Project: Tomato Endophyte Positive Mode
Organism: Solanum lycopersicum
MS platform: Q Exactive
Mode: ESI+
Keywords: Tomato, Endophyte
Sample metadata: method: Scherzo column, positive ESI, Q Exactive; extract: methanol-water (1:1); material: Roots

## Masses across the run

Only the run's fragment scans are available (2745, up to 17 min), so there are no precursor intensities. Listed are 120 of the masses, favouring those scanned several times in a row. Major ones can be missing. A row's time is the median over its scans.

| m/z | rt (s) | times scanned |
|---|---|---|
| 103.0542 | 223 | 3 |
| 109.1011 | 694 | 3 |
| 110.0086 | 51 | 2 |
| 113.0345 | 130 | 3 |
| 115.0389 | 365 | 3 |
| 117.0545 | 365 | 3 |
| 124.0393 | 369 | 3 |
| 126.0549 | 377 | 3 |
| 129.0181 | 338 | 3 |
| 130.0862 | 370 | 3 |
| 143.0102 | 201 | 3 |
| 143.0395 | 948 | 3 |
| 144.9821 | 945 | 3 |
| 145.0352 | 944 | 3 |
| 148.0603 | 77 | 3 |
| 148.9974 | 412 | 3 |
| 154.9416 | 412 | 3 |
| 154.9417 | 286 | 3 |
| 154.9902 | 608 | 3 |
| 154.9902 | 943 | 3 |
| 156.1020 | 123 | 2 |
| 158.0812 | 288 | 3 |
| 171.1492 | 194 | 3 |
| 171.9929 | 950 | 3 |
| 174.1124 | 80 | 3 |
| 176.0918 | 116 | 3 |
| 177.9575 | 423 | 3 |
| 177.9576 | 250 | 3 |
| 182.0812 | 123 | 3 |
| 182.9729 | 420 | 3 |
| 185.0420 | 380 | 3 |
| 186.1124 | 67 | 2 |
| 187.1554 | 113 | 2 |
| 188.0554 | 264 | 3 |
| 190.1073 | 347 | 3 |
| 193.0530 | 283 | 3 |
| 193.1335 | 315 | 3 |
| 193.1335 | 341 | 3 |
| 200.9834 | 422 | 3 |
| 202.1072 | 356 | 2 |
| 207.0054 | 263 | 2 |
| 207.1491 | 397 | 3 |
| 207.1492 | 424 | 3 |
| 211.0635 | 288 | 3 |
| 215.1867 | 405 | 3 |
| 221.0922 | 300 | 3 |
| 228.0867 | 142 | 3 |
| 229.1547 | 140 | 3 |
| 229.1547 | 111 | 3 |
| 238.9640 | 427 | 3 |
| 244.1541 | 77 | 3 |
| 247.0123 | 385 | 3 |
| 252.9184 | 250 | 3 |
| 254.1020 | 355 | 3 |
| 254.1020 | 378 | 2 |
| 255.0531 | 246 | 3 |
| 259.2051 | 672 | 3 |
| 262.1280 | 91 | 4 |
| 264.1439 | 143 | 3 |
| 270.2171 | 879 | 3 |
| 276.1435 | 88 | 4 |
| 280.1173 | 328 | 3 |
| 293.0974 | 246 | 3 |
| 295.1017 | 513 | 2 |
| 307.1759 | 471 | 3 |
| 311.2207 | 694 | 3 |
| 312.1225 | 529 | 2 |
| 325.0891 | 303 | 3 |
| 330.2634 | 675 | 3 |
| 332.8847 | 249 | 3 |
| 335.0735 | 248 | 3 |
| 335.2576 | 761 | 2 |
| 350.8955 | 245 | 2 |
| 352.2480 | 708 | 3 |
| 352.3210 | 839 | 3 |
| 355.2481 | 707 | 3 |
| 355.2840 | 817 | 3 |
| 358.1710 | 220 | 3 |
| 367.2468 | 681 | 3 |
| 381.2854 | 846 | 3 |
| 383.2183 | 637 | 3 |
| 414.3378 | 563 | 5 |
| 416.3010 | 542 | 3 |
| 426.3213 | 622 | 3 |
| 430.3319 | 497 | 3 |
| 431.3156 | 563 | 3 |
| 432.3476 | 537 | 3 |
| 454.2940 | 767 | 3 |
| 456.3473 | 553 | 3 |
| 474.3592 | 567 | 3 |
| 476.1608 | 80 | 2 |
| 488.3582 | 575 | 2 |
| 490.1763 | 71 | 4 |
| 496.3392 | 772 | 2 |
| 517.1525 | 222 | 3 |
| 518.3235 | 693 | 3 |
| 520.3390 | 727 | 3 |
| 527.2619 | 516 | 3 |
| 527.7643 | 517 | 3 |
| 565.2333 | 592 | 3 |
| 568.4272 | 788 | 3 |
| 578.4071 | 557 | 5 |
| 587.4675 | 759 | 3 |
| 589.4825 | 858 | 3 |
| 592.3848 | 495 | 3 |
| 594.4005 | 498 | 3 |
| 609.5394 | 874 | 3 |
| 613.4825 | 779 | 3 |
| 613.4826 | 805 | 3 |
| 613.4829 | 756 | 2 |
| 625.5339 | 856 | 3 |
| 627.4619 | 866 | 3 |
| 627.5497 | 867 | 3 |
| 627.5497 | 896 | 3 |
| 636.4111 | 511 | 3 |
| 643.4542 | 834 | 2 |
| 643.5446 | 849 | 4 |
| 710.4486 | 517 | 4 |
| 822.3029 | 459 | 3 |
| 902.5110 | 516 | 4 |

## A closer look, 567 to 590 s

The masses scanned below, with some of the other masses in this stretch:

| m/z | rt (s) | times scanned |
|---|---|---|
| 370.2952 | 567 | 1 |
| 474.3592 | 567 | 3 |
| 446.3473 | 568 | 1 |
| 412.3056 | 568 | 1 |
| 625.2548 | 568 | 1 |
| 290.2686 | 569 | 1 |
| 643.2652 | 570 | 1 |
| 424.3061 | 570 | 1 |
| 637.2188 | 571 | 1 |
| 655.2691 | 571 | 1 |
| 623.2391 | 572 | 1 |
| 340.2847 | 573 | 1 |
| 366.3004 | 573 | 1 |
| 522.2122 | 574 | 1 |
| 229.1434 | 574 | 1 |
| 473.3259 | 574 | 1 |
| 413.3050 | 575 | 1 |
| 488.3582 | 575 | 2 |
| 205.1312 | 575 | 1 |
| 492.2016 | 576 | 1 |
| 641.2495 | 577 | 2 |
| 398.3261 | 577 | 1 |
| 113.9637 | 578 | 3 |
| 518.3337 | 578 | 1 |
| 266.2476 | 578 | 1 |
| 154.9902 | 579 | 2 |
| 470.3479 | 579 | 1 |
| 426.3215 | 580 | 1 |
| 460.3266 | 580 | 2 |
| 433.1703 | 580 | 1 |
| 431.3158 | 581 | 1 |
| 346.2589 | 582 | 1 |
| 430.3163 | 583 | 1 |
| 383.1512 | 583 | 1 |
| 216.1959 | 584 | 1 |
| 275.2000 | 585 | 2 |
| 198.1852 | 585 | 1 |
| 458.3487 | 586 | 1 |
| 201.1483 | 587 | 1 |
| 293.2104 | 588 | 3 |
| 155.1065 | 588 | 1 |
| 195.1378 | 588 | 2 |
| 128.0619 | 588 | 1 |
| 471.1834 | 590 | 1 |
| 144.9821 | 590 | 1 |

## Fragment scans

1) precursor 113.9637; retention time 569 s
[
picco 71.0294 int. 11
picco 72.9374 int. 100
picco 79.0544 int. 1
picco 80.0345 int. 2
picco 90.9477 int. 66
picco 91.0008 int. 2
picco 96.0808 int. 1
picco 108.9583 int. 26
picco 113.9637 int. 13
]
Probably not a sample metabolite as such: iron adduct ion, FeC2H4NO+.

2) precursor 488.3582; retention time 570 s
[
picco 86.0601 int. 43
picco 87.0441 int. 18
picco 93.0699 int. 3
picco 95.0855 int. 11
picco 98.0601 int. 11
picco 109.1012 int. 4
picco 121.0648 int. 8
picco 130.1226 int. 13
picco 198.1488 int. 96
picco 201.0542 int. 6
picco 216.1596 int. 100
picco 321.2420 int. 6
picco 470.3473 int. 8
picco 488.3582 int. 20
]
Best ion formula, uncertain: C26H50NO7+.
Peak assignments:
m/z 86.0601 C4H8NO+
m/z 87.0441 C4H7O2+
m/z 95.0855 C7H11+
m/z 98.0601 C5H8NO+
m/z 109.1012 C8H13+
m/z 121.0648 C8H9O+
m/z 130.1226 C7H16NO+
m/z 198.1488 C11H20NO2+
m/z 201.0542 C12H9O3+
m/z 216.1596 C11H22NO3+
m/z 470.3473 C26H48NO6+ (loss of H2O)
m/z 488.3582 C26H50NO7+ precursor

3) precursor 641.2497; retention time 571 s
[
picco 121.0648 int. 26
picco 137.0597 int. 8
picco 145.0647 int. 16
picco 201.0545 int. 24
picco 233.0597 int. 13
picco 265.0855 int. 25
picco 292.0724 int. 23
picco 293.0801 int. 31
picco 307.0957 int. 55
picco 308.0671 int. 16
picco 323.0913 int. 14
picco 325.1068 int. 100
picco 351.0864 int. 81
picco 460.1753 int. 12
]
Ion C36H37N2O9+, likely [M+H]+ of C36H36N2O9; structure open. Class: 2-arylbenzofuran flavonoids.
Candidates for C36H36N2O9 [M+H]+, with the chance of each:
COc1cc(C2Oc3c(OC)cc(C=CC(=O)NCC(O)c4ccc(O)cc4)cc3C2C(=O)NCCc2ccc(O)cc2)ccc1O (in silico) (6%)
COc1cc(C2Oc3c(OC)cc(C=CC(=O)NCCc4ccc(O)cc4)cc3C2C(=O)NCC(O)c2ccc(O)cc2)ccc1O (in silico) (6%)
not listed (88%)
Peak assignments:
m/z 121.0648 C8H9O+
m/z 137.0597 C8H9O2+
m/z 145.0647 C10H9O+
m/z 201.0545 C12H9O3+
m/z 233.0597 C16H9O2+
m/z 265.0855 C17H13O3+
m/z 292.0724 C18H12O4+•
m/z 293.0801 C18H13O4+
m/z 307.0957 C19H15O4+
m/z 308.0671 C18H12O5+•
m/z 323.0913 C19H15O5+
m/z 325.1068 C19H17O5+
m/z 351.0864 C20H15O6+
m/z 460.1753 C27H26NO6+ (loss of C9H11NO3)

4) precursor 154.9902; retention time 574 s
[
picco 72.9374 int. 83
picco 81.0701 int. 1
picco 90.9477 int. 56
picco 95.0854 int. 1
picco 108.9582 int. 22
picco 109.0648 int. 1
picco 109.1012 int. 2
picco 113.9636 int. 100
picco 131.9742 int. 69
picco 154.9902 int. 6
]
Reads as inorganic or metal-containing ion.

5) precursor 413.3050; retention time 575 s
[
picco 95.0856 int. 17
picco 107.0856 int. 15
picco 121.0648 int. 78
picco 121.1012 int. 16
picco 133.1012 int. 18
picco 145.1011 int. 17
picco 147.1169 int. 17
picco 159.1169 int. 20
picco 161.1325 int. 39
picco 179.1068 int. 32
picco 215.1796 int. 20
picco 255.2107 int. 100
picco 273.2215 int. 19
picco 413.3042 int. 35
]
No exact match. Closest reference: Tigogenin, CC1CCC2(OC1)OC1CC3C4CCC5CC(O)CCC5(C)C4CCC3(C)C1C2C ([M+H-H2O]+ 399.3258), shifted by +13.9793 (+O -H2). That gives C27H41O3+. The scaffold is a hypothesis.
Peak assignments:
m/z 95.0856 C7H11+
m/z 107.0856 C8H11+
m/z 121.0648 C8H9O+
m/z 121.1012 C9H13+
m/z 133.1012 C10H13+
m/z 145.1011 C11H13+
m/z 147.1169 C11H15+
m/z 159.1169 C12H15+
m/z 161.1325 C12H17+
m/z 215.1796 C16H23+ (loss of C11H18O3)
m/z 255.2107 C19H27+ (loss of C8H14O3)
m/z 413.3042 C27H41O3+ precursor

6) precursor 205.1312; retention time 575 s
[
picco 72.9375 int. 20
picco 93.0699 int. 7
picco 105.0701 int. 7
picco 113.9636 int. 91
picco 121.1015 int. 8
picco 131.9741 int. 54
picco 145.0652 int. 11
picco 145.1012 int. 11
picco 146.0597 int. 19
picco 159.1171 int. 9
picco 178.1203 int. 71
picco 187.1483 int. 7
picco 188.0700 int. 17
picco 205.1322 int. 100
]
Best ion formula, uncertain: C10H18N2NaO+. Some main peaks are unassigned, so the spectrum may be mixed.

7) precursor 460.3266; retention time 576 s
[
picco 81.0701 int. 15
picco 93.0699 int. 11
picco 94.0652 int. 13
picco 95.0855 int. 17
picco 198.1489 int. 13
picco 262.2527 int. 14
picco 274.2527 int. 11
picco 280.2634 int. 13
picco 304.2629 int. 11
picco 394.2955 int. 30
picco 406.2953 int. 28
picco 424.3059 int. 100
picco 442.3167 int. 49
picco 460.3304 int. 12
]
The ion is C24H46NO7+.
Peak assignments:
m/z 81.0701 C6H9+
m/z 93.0699 C7H9+
m/z 94.0652 C6H8N+
m/z 95.0855 C7H11+
m/z 198.1489 C11H20NO2+
m/z 262.2527 C18H32N+ (loss of C6H14O7)
m/z 280.2634 C18H34NO+ (loss of C6H12O6)
m/z 394.2955 C23H40NO4+
m/z 406.2953 C24H40NO4+ (loss of 3 H2O)
m/z 424.3059 C24H42NO5+ (loss of 2 H2O)
m/z 442.3167 C24H44NO6+ (loss of H2O)
m/z 460.3304 C24H46NO7+ precursor

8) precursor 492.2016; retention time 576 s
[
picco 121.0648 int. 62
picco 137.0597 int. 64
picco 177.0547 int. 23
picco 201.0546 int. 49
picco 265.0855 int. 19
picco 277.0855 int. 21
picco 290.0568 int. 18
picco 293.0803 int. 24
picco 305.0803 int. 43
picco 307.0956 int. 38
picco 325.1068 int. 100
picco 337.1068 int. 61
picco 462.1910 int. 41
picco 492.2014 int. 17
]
Tentatively COc1cc(C2Oc3c(OC)cc(C=CC(=O)NCCc4ccc(O)cc4)cc3C2CO)ccc1O (C28H29NO7, [M+H]+). Class: 2-arylbenzofuran flavonoids.
Candidates for C28H29NO7 [M+H]+, with the chance of each:
COc1cc(C2Oc3c(OC)cc(C=CC(=O)NCCc4ccc(O)cc4)cc3C2CO)ccc1O (53%)
not listed (47%)
Peak assignments:
m/z 121.0648 C8H9O+
m/z 137.0597 C8H9O2+
m/z 177.0547 C10H9O3+
m/z 201.0546 C12H9O3+
m/z 265.0855 C17H13O3+
m/z 277.0855 C18H13O3+
m/z 290.0568 C18H10O4+•
m/z 293.0803 C18H13O4+ (loss of C10H17NO3)
m/z 305.0803 C19H13O4+ (loss of C9H17NO3)
m/z 307.0956 C19H15O4+ (loss of C9H15NO3)
m/z 325.1068 C19H17O5+ (loss of C9H13NO2)
m/z 337.1068 C20H17O5+ (loss of C8H13NO2)
m/z 462.1910 C27H28NO6+ (loss of CH2O)
m/z 492.2014 C28H30NO7+ precursor

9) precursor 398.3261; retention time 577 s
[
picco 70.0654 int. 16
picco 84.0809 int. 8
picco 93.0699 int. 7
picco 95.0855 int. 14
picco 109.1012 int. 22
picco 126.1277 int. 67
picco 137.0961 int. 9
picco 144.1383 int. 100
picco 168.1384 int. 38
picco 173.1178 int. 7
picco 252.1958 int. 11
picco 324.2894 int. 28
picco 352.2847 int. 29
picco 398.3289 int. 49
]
The ion is C23H44NO4+.
Peak assignments:
m/z 70.0654 C4H8N+
m/z 84.0809 C5H10N+
m/z 93.0699 C7H9+
m/z 95.0855 C7H11+
m/z 109.1012 C8H13+
m/z 126.1277 C8H16N+
m/z 137.0961 C9H13O+
m/z 144.1383 C8H18NO+
m/z 168.1384 C10H18NO+
m/z 173.1178 C9H17O3+
m/z 252.1958 C15H26NO2+ (loss of C8H18O2)
m/z 324.2894 C20H38NO2+ (loss of C3H6O2)
m/z 352.2847 C21H38NO3+ (loss of C2H6O)
m/z 398.3289 C23H44NO4+ precursor

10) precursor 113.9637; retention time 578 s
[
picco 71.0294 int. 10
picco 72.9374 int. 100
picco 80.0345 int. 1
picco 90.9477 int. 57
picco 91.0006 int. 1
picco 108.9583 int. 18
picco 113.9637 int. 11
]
Probably not a sample metabolite as such: iron adduct ion, FeC2H4NO+.

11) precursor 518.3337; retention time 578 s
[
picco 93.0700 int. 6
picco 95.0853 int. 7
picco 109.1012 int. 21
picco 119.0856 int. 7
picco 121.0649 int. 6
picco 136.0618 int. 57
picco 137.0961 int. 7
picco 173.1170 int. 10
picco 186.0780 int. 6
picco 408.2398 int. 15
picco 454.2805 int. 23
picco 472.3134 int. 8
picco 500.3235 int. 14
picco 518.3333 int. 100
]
Precursor loses H2O to 500.3235. Tentative formulas, best first: C27H44N5O5+, score 0.52. If right, neutral C27H43N5O5, [M+H]+. Under C27H44N5O5+: fragment formulas: 500.3235 C27H42N5O4+, 454.2805 C25H36N5O3+, 186.0780 C9H8N5+, 173.1170 C9H17O3+, 137.0961 C9H13O+, 136.0618 C5H6N5+, 121.0649 C8H9O+, 119.0856 C9H11+, 109.1012 C8H13+, 95.0853 C7H11+, 93.0700 C7H9+.

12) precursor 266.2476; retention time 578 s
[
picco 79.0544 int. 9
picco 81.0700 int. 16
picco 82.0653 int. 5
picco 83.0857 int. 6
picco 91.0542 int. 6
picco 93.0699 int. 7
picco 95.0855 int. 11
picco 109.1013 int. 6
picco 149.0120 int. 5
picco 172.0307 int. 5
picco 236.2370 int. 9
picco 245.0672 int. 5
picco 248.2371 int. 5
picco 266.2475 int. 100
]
The ion is C17H32NO+.
Peak assignments:
m/z 79.0544 C6H7+ (loss of C11H25NO)
m/z 81.0700 C6H9+ (loss of C11H23NO)
m/z 82.0653 C5H8N+ (loss of C12H24O)
m/z 83.0857 C6H11+ (loss of C11H21NO)
m/z 91.0542 C7H7+
m/z 93.0699 C7H9+ (loss of C10H23NO)
m/z 95.0855 C7H11+ (loss of C10H21NO)
m/z 109.1013 C8H13+ (loss of C9H19NO)
m/z 236.2370 C16H30N+ (loss of CH2O)
m/z 248.2371 C17H30N+ (loss of H2O)
m/z 266.2475 C17H32NO+ precursor

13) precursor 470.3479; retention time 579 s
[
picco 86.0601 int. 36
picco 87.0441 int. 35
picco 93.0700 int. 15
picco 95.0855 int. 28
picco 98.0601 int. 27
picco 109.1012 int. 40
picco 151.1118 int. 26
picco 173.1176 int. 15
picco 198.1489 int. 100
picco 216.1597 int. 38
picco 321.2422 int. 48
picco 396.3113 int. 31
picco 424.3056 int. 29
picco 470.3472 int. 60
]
Best ion formula, uncertain: C26H48NO6+. This ion alone may not settle the call.
Peak assignments:
m/z 86.0601 C4H8NO+
m/z 87.0441 C4H7O2+
m/z 93.0700 C7H9+
m/z 95.0855 C7H11+
m/z 98.0601 C5H8NO+
m/z 109.1012 C8H13+
m/z 151.1118 C10H15O+
m/z 173.1176 C9H17O3+
m/z 198.1489 C11H20NO2+
m/z 216.1597 C11H22NO3+
m/z 321.2422 C20H33O3+ (loss of C6H15NO3)
m/z 396.3113 C23H42NO4+ (loss of C3H6O2)
m/z 424.3056 C24H42NO5+ (loss of C2H6O)
m/z 470.3472 C26H48NO6+ precursor

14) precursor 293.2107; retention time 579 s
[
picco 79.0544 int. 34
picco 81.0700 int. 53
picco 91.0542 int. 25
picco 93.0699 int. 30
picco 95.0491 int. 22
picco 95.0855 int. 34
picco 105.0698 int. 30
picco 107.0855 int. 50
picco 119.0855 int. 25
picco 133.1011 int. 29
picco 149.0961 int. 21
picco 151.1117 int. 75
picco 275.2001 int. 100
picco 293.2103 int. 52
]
The ion is C18H29O3+. Class: Fatty Acyls.
Peak assignments:
m/z 79.0544 C6H7+
m/z 81.0700 C6H9+
m/z 91.0542 C7H7+
m/z 93.0699 C7H9+
m/z 95.0491 C6H7O+ (loss of C12H22O2)
m/z 95.0855 C7H11+ (loss of C11H18O3)
m/z 105.0698 C8H9+ (loss of C10H20O3)
m/z 107.0855 C8H11+ (loss of C10H18O3)
m/z 119.0855 C9H11+ (loss of C9H18O3)
m/z 133.1011 C10H13+ (loss of C8H16O3)
m/z 149.0961 C10H13O+ (loss of C8H16O2)
m/z 151.1117 C10H15O+ (loss of C8H14O2)
m/z 275.2001 C18H27O2+ (loss of H2O)
m/z 293.2103 C18H29O3+ precursor

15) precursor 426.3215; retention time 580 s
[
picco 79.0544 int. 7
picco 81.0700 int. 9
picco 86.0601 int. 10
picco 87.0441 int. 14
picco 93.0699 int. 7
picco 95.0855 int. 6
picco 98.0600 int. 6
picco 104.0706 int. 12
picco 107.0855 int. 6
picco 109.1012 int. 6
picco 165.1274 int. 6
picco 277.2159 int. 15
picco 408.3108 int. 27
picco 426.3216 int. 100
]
The ion is C24H44NO5+.
Peak assignments:
m/z 79.0544 C6H7+
m/z 81.0700 C6H9+
m/z 86.0601 C4H8NO+
m/z 87.0441 C4H7O2+
m/z 93.0699 C7H9+
m/z 95.0855 C7H11+
m/z 98.0600 C5H8NO+
m/z 104.0706 C4H10NO2+
m/z 107.0855 C8H11+
m/z 109.1012 C8H13+
m/z 165.1274 C11H17O+
m/z 277.2159 C18H29O2+ (loss of C6H15NO3)
m/z 408.3108 C24H42NO4+ (loss of H2O)
m/z 426.3216 C24H44NO5+ precursor

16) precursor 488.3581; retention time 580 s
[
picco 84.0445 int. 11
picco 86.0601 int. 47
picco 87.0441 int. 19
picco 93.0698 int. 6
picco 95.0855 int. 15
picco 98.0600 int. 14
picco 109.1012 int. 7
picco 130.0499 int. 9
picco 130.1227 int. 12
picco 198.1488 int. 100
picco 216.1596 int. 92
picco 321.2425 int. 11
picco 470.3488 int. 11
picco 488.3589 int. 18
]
Best ion formula, uncertain: C26H50NO7+.
Peak assignments:
m/z 84.0445 C4H6NO+
m/z 86.0601 C4H8NO+
m/z 87.0441 C4H7O2+
m/z 93.0698 C7H9+
m/z 95.0855 C7H11+
m/z 98.0600 C5H8NO+
m/z 109.1012 C8H13+
m/z 130.0499 C5H8NO3+
m/z 130.1227 C7H16NO+
m/z 198.1488 C11H20NO2+
m/z 216.1596 C11H22NO3+
m/z 470.3488 C26H48NO6+ (loss of H2O)
m/z 488.3589 C26H50NO7+ precursor

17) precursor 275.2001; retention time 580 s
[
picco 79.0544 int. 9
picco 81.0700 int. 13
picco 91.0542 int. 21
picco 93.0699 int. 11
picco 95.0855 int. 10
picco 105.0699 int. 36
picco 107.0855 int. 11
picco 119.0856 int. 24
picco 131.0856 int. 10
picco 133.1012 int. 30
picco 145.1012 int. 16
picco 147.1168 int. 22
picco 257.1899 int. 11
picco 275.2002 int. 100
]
The ion is C18H27O2+. Class: Fatty Acyls.
Peak assignments:
m/z 79.0544 C6H7+ (loss of C12H20O2)
m/z 81.0700 C6H9+ (loss of C12H18O2)
m/z 91.0542 C7H7+ (loss of C11H20O2)
m/z 93.0699 C7H9+ (loss of C11H18O2)
m/z 95.0855 C7H11+ (loss of C11H16O2)
m/z 105.0699 C8H9+ (loss of C10H18O2)
m/z 107.0855 C8H11+ (loss of C10H16O2)
m/z 119.0856 C9H11+ (loss of C9H16O2)
m/z 131.0856 C10H11+ (loss of C8H16O2)
m/z 133.1012 C10H13+ (loss of C8H14O2)
m/z 145.1012 C11H13+ (loss of C7H14O2)
m/z 147.1168 C11H15+ (loss of C7H12O2)
m/z 257.1899 C18H25O+ (loss of H2O)
m/z 275.2002 C18H27O2+ precursor

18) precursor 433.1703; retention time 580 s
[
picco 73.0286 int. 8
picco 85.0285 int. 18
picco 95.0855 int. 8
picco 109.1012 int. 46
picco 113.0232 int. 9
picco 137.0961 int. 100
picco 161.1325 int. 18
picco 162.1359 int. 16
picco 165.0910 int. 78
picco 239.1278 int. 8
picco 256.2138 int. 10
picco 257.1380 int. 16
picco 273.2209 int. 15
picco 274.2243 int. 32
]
Best ion formula, uncertain: C19H29O11+.
Peak assignments:
m/z 73.0286 C3H5O2+
m/z 85.0285 C4H5O2+
m/z 95.0855 C7H11+
m/z 109.1012 C8H13+
m/z 113.0232 C5H5O3+
m/z 137.0961 C9H13O+
m/z 161.1325 C12H17+
m/z 165.0910 C10H13O2+
m/z 239.1278 C13H19O4+ (loss of C6H10O7)
m/z 257.1380 C13H21O5+ (loss of C6H8O6)

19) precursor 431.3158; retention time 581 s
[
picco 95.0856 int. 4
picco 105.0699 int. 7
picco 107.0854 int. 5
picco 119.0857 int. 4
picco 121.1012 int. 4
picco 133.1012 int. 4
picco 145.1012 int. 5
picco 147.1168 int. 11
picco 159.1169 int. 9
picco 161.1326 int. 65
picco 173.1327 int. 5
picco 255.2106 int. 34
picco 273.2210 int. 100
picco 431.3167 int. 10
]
Ion C27H43O4+, likely [M+H]+ of C27H42O4; structure open. Class: Steroids and steroid derivatives.
Peak assignments:
m/z 105.0699 C8H9+
m/z 107.0854 C8H11+
m/z 119.0857 C9H11+
m/z 121.1012 C9H13+
m/z 145.1012 C11H13+
m/z 147.1168 C11H15+
m/z 159.1169 C12H15+
m/z 161.1326 C12H17+
m/z 173.1327 C13H17+
m/z 255.2106 C19H27+ (loss of C8H16O4)
m/z 273.2210 C19H29O+ (loss of C8H14O3)
m/z 431.3167 C27H43O4+ precursor

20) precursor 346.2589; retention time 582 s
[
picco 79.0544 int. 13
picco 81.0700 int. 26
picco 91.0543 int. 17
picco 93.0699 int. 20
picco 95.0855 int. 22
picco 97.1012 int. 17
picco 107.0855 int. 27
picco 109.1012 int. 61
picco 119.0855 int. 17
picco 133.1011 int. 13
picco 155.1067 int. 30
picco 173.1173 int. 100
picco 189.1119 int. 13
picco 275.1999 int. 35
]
Ion C18H36NO5+, likely [M+NH4]+ of C18H32O5; structure open. Class: Fatty Acyls.
Peak assignments:
m/z 79.0544 C6H7+
m/z 81.0700 C6H9+
m/z 91.0543 C7H7+
m/z 93.0699 C7H9+
m/z 95.0855 C7H11+
m/z 97.1012 C7H13+
m/z 107.0855 C8H11+
m/z 109.1012 C8H13+
m/z 119.0855 C9H11+
m/z 133.1011 C10H13+
m/z 155.1067 C9H15O2+ (loss of C9H21NO3)
m/z 173.1173 C9H17O3+ (loss of C9H19NO2)
m/z 189.1119 C9H17O4+ (loss of C9H19NO)
m/z 275.1999 C18H27O2+

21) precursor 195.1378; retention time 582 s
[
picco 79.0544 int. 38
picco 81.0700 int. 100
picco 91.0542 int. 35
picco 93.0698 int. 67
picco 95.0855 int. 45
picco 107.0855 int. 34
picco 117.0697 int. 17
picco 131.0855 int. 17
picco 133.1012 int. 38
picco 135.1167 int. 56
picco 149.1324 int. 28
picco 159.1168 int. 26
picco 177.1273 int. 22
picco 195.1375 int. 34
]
The ion is C12H19O2+.
Peak assignments:
m/z 79.0544 C6H7+ (loss of C6H12O2)
m/z 81.0700 C6H9+ (loss of C6H10O2)
m/z 91.0542 C7H7+ (loss of C5H12O2)
m/z 93.0698 C7H9+ (loss of C5H10O2)
m/z 95.0855 C7H11+ (loss of C5H8O2)
m/z 107.0855 C8H11+ (loss of C4H8O2)
m/z 117.0697 C9H9+
m/z 131.0855 C10H11+
m/z 133.1012 C10H13+ (loss of C2H6O2)
m/z 135.1167 C10H15+ (loss of C2H4O2)
m/z 149.1324 C11H17+ (loss of CH2O2)
m/z 159.1168 C12H15+ (loss of 2 H2O)
m/z 177.1273 C12H17O+ (loss of H2O)
m/z 195.1375 C12H19O2+ precursor

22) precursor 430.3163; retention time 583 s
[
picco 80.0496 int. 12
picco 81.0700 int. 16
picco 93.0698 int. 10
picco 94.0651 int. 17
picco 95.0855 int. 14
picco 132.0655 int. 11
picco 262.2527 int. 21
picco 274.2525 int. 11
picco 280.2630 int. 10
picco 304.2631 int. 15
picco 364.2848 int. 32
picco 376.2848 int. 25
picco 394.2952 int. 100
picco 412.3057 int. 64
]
Best ion formula, uncertain: C23H44NO6+.
Peak assignments:
m/z 80.0496 C5H6N+
m/z 81.0700 C6H9+
m/z 93.0698 C7H9+
m/z 94.0651 C6H8N+
m/z 95.0855 C7H11+
m/z 132.0655 C5H10NO3+
m/z 262.2527 C18H32N+ (loss of C5H12O6)
m/z 280.2630 C18H34NO+ (loss of C5H10O5)
m/z 304.2631 C20H34NO+
m/z 364.2848 C22H38NO3+
m/z 376.2848 C23H38NO3+ (loss of 3 H2O)
m/z 394.2952 C23H40NO4+ (loss of 2 H2O)
m/z 412.3057 C23H42NO5+ (loss of H2O)

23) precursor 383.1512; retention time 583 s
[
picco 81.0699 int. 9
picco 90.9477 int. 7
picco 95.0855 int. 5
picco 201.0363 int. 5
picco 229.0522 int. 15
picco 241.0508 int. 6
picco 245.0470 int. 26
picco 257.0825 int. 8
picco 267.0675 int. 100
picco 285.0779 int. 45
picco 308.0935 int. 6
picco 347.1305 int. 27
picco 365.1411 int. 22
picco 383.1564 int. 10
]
Precursor loses H2O to 365.1411, 2 H2O to 347.1305. Low-mass fragments fit 81.0699 C6H9+. Tentative formulas, best first: C23H19N4O2+, score 0.12.

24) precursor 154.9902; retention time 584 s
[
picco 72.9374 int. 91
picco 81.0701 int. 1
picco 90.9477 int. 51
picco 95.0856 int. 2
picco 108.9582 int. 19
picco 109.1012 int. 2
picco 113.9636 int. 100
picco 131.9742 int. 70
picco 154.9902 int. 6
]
Reads as inorganic or metal-containing ion.

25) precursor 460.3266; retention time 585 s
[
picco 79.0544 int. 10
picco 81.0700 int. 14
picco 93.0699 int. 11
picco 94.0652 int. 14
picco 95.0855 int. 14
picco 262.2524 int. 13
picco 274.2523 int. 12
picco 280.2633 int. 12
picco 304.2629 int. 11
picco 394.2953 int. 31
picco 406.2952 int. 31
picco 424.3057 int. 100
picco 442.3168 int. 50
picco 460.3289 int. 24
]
The ion is C24H46NO7+.
Peak assignments:
m/z 79.0544 C6H7+
m/z 81.0700 C6H9+
m/z 93.0699 C7H9+
m/z 94.0652 C6H8N+
m/z 95.0855 C7H11+
m/z 262.2524 C18H32N+ (loss of C6H14O7)
m/z 280.2633 C18H34NO+ (loss of C6H12O6)
m/z 394.2953 C23H40NO4+
m/z 406.2952 C24H40NO4+ (loss of 3 H2O)
m/z 424.3057 C24H42NO5+ (loss of 2 H2O)
m/z 442.3168 C24H44NO6+ (loss of H2O)
m/z 460.3289 C24H46NO7+ precursor

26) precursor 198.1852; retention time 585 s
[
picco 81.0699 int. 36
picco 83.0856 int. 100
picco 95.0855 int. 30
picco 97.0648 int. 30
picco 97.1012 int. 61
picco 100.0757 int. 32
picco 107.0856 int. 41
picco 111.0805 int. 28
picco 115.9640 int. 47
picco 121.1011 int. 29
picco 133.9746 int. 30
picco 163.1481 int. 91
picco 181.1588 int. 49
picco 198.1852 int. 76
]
The ion is C12H24NO+.
Peak assignments:
m/z 81.0699 C6H9+ (loss of C6H15NO)
m/z 83.0856 C6H11+ (loss of C6H13NO)
m/z 95.0855 C7H11+ (loss of C5H13NO)
m/z 97.0648 C6H9O+ (loss of C6H15N)
m/z 97.1012 C7H13+ (loss of C5H11NO)
m/z 100.0757 C5H10NO+ (loss of C7H14)
m/z 107.0856 C8H11+
m/z 111.0805 C7H11O+ (loss of C5H13N)
m/z 121.1011 C9H13+
m/z 163.1481 C12H19+ (loss of H2O + NH3)
m/z 181.1588 C12H21O+ (loss of NH3)
m/z 198.1852 C12H24NO+ precursor

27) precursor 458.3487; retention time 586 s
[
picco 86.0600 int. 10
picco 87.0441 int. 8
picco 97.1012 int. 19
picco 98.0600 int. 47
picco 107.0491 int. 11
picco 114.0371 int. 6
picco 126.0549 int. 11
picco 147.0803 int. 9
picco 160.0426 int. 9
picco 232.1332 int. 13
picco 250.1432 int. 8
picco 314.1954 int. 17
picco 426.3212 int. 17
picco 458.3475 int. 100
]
Precursor loses CH4O to 426.3212. Low-mass fragments fit 97.1012 C7H13+, 87.0441 C4H7O2+, 86.0600 C4H8NO+. Tentative formulas, best first: C25H48NO6+, score 0.42.

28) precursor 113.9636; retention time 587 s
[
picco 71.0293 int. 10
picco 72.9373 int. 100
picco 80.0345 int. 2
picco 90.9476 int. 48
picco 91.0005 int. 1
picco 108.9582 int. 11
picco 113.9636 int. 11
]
Probably not a sample metabolite as such: iron adduct ion, FeC2H4NO+.

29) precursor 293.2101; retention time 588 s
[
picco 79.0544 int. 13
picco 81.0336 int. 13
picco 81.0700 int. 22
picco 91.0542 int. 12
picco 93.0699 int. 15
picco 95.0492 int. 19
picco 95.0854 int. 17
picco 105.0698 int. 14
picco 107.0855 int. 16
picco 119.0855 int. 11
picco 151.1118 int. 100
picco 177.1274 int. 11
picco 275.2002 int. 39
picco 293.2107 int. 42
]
The ion is C18H29O3+.
Peak assignments:
m/z 79.0544 C6H7+
m/z 81.0336 C5H5O+
m/z 81.0700 C6H9+
m/z 91.0542 C7H7+
m/z 93.0699 C7H9+
m/z 95.0492 C6H7O+ (loss of C12H22O2)
m/z 95.0854 C7H11+ (loss of C11H18O3)
m/z 105.0698 C8H9+ (loss of C10H20O3)
m/z 107.0855 C8H11+ (loss of C10H18O3)
m/z 119.0855 C9H11+ (loss of C9H18O3)
m/z 151.1118 C10H15O+ (loss of C8H14O2)
m/z 177.1274 C12H17O+ (loss of C6H12O2)
m/z 275.2002 C18H27O2+ (loss of H2O)
m/z 293.2107 C18H29O3+ precursor

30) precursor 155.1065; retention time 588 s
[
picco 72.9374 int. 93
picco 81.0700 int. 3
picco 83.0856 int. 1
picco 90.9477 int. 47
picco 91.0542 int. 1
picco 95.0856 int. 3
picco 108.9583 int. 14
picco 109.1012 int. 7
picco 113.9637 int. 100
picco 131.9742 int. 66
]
Ion C9H15O2+, likely [M+H]+ of C9H14O2; structure open. Some main peaks are unassigned, so the spectrum may be mixed.

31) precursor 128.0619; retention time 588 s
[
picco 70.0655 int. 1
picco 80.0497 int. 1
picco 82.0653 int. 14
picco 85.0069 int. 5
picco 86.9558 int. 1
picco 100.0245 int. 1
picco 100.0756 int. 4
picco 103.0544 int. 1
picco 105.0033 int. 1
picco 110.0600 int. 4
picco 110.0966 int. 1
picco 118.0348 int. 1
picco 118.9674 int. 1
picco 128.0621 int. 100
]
Unknown.

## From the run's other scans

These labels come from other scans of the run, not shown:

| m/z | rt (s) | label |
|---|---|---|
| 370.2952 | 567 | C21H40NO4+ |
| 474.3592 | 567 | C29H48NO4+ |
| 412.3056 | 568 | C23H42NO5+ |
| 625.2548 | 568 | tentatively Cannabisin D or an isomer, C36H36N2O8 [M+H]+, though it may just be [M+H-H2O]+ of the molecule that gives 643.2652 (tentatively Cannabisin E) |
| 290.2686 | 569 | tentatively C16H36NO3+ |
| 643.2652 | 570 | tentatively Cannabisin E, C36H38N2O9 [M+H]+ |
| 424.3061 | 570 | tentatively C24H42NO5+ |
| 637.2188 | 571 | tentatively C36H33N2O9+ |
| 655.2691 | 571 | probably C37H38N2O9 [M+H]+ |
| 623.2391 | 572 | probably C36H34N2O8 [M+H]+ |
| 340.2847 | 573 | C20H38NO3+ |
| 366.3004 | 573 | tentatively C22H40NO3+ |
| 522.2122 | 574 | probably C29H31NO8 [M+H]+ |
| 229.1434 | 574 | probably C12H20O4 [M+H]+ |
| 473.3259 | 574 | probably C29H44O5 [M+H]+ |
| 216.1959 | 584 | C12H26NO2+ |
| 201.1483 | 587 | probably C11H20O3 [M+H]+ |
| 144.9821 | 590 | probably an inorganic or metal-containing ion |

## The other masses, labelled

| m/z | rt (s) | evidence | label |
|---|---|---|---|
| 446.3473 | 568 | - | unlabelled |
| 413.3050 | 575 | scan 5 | C27H41O3+ |
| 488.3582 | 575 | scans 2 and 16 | tentatively C26H50NO7+ |
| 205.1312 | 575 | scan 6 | tentatively C10H18N2NaO+ (the spectrum may be mixed) |
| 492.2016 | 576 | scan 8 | tentatively COc1cc(C2Oc3c(OC)cc(C=CC(=O)NCCc4ccc(O)cc4)cc3C2CO)ccc1O, C28H29NO7 [M+H]+ |
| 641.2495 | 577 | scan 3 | probably C36H36N2O9 [M+H]+ |
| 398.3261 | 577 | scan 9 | C23H44NO4+ |
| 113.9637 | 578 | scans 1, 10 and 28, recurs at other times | probably an iron adduct ion (perhaps background, or a peak's tail) |
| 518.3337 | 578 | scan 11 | unlabelled |
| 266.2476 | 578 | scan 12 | C17H32NO+ |
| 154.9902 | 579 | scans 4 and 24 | probably an inorganic or metal-containing ion |
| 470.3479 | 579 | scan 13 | tentatively C26H48NO6+ |
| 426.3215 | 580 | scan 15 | C24H44NO5+ |
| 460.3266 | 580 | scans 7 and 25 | C24H46NO7+ |
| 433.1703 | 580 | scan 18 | tentatively C19H29O11+ |
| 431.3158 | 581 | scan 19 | probably C27H42O4 [M+H]+ |
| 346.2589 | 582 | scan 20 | probably C18H32O5 [M+NH4]+ |
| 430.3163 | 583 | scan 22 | tentatively C23H44NO6+ |
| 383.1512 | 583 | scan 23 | unlabelled |
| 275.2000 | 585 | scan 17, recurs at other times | C18H27O2+ (perhaps background, or a peak's tail) |
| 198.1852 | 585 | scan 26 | C12H24NO+ |
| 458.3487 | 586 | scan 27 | unlabelled |
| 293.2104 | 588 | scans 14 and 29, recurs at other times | C18H29O3+ (perhaps background, or a peak's tail) |
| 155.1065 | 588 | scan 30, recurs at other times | probably C9H14O2 [M+H]+ (the spectrum may be mixed) (perhaps background, or a peak's tail) |
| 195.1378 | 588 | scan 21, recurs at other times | C12H19O2+ (perhaps background, or a peak's tail) |
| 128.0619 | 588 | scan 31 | unlabelled |
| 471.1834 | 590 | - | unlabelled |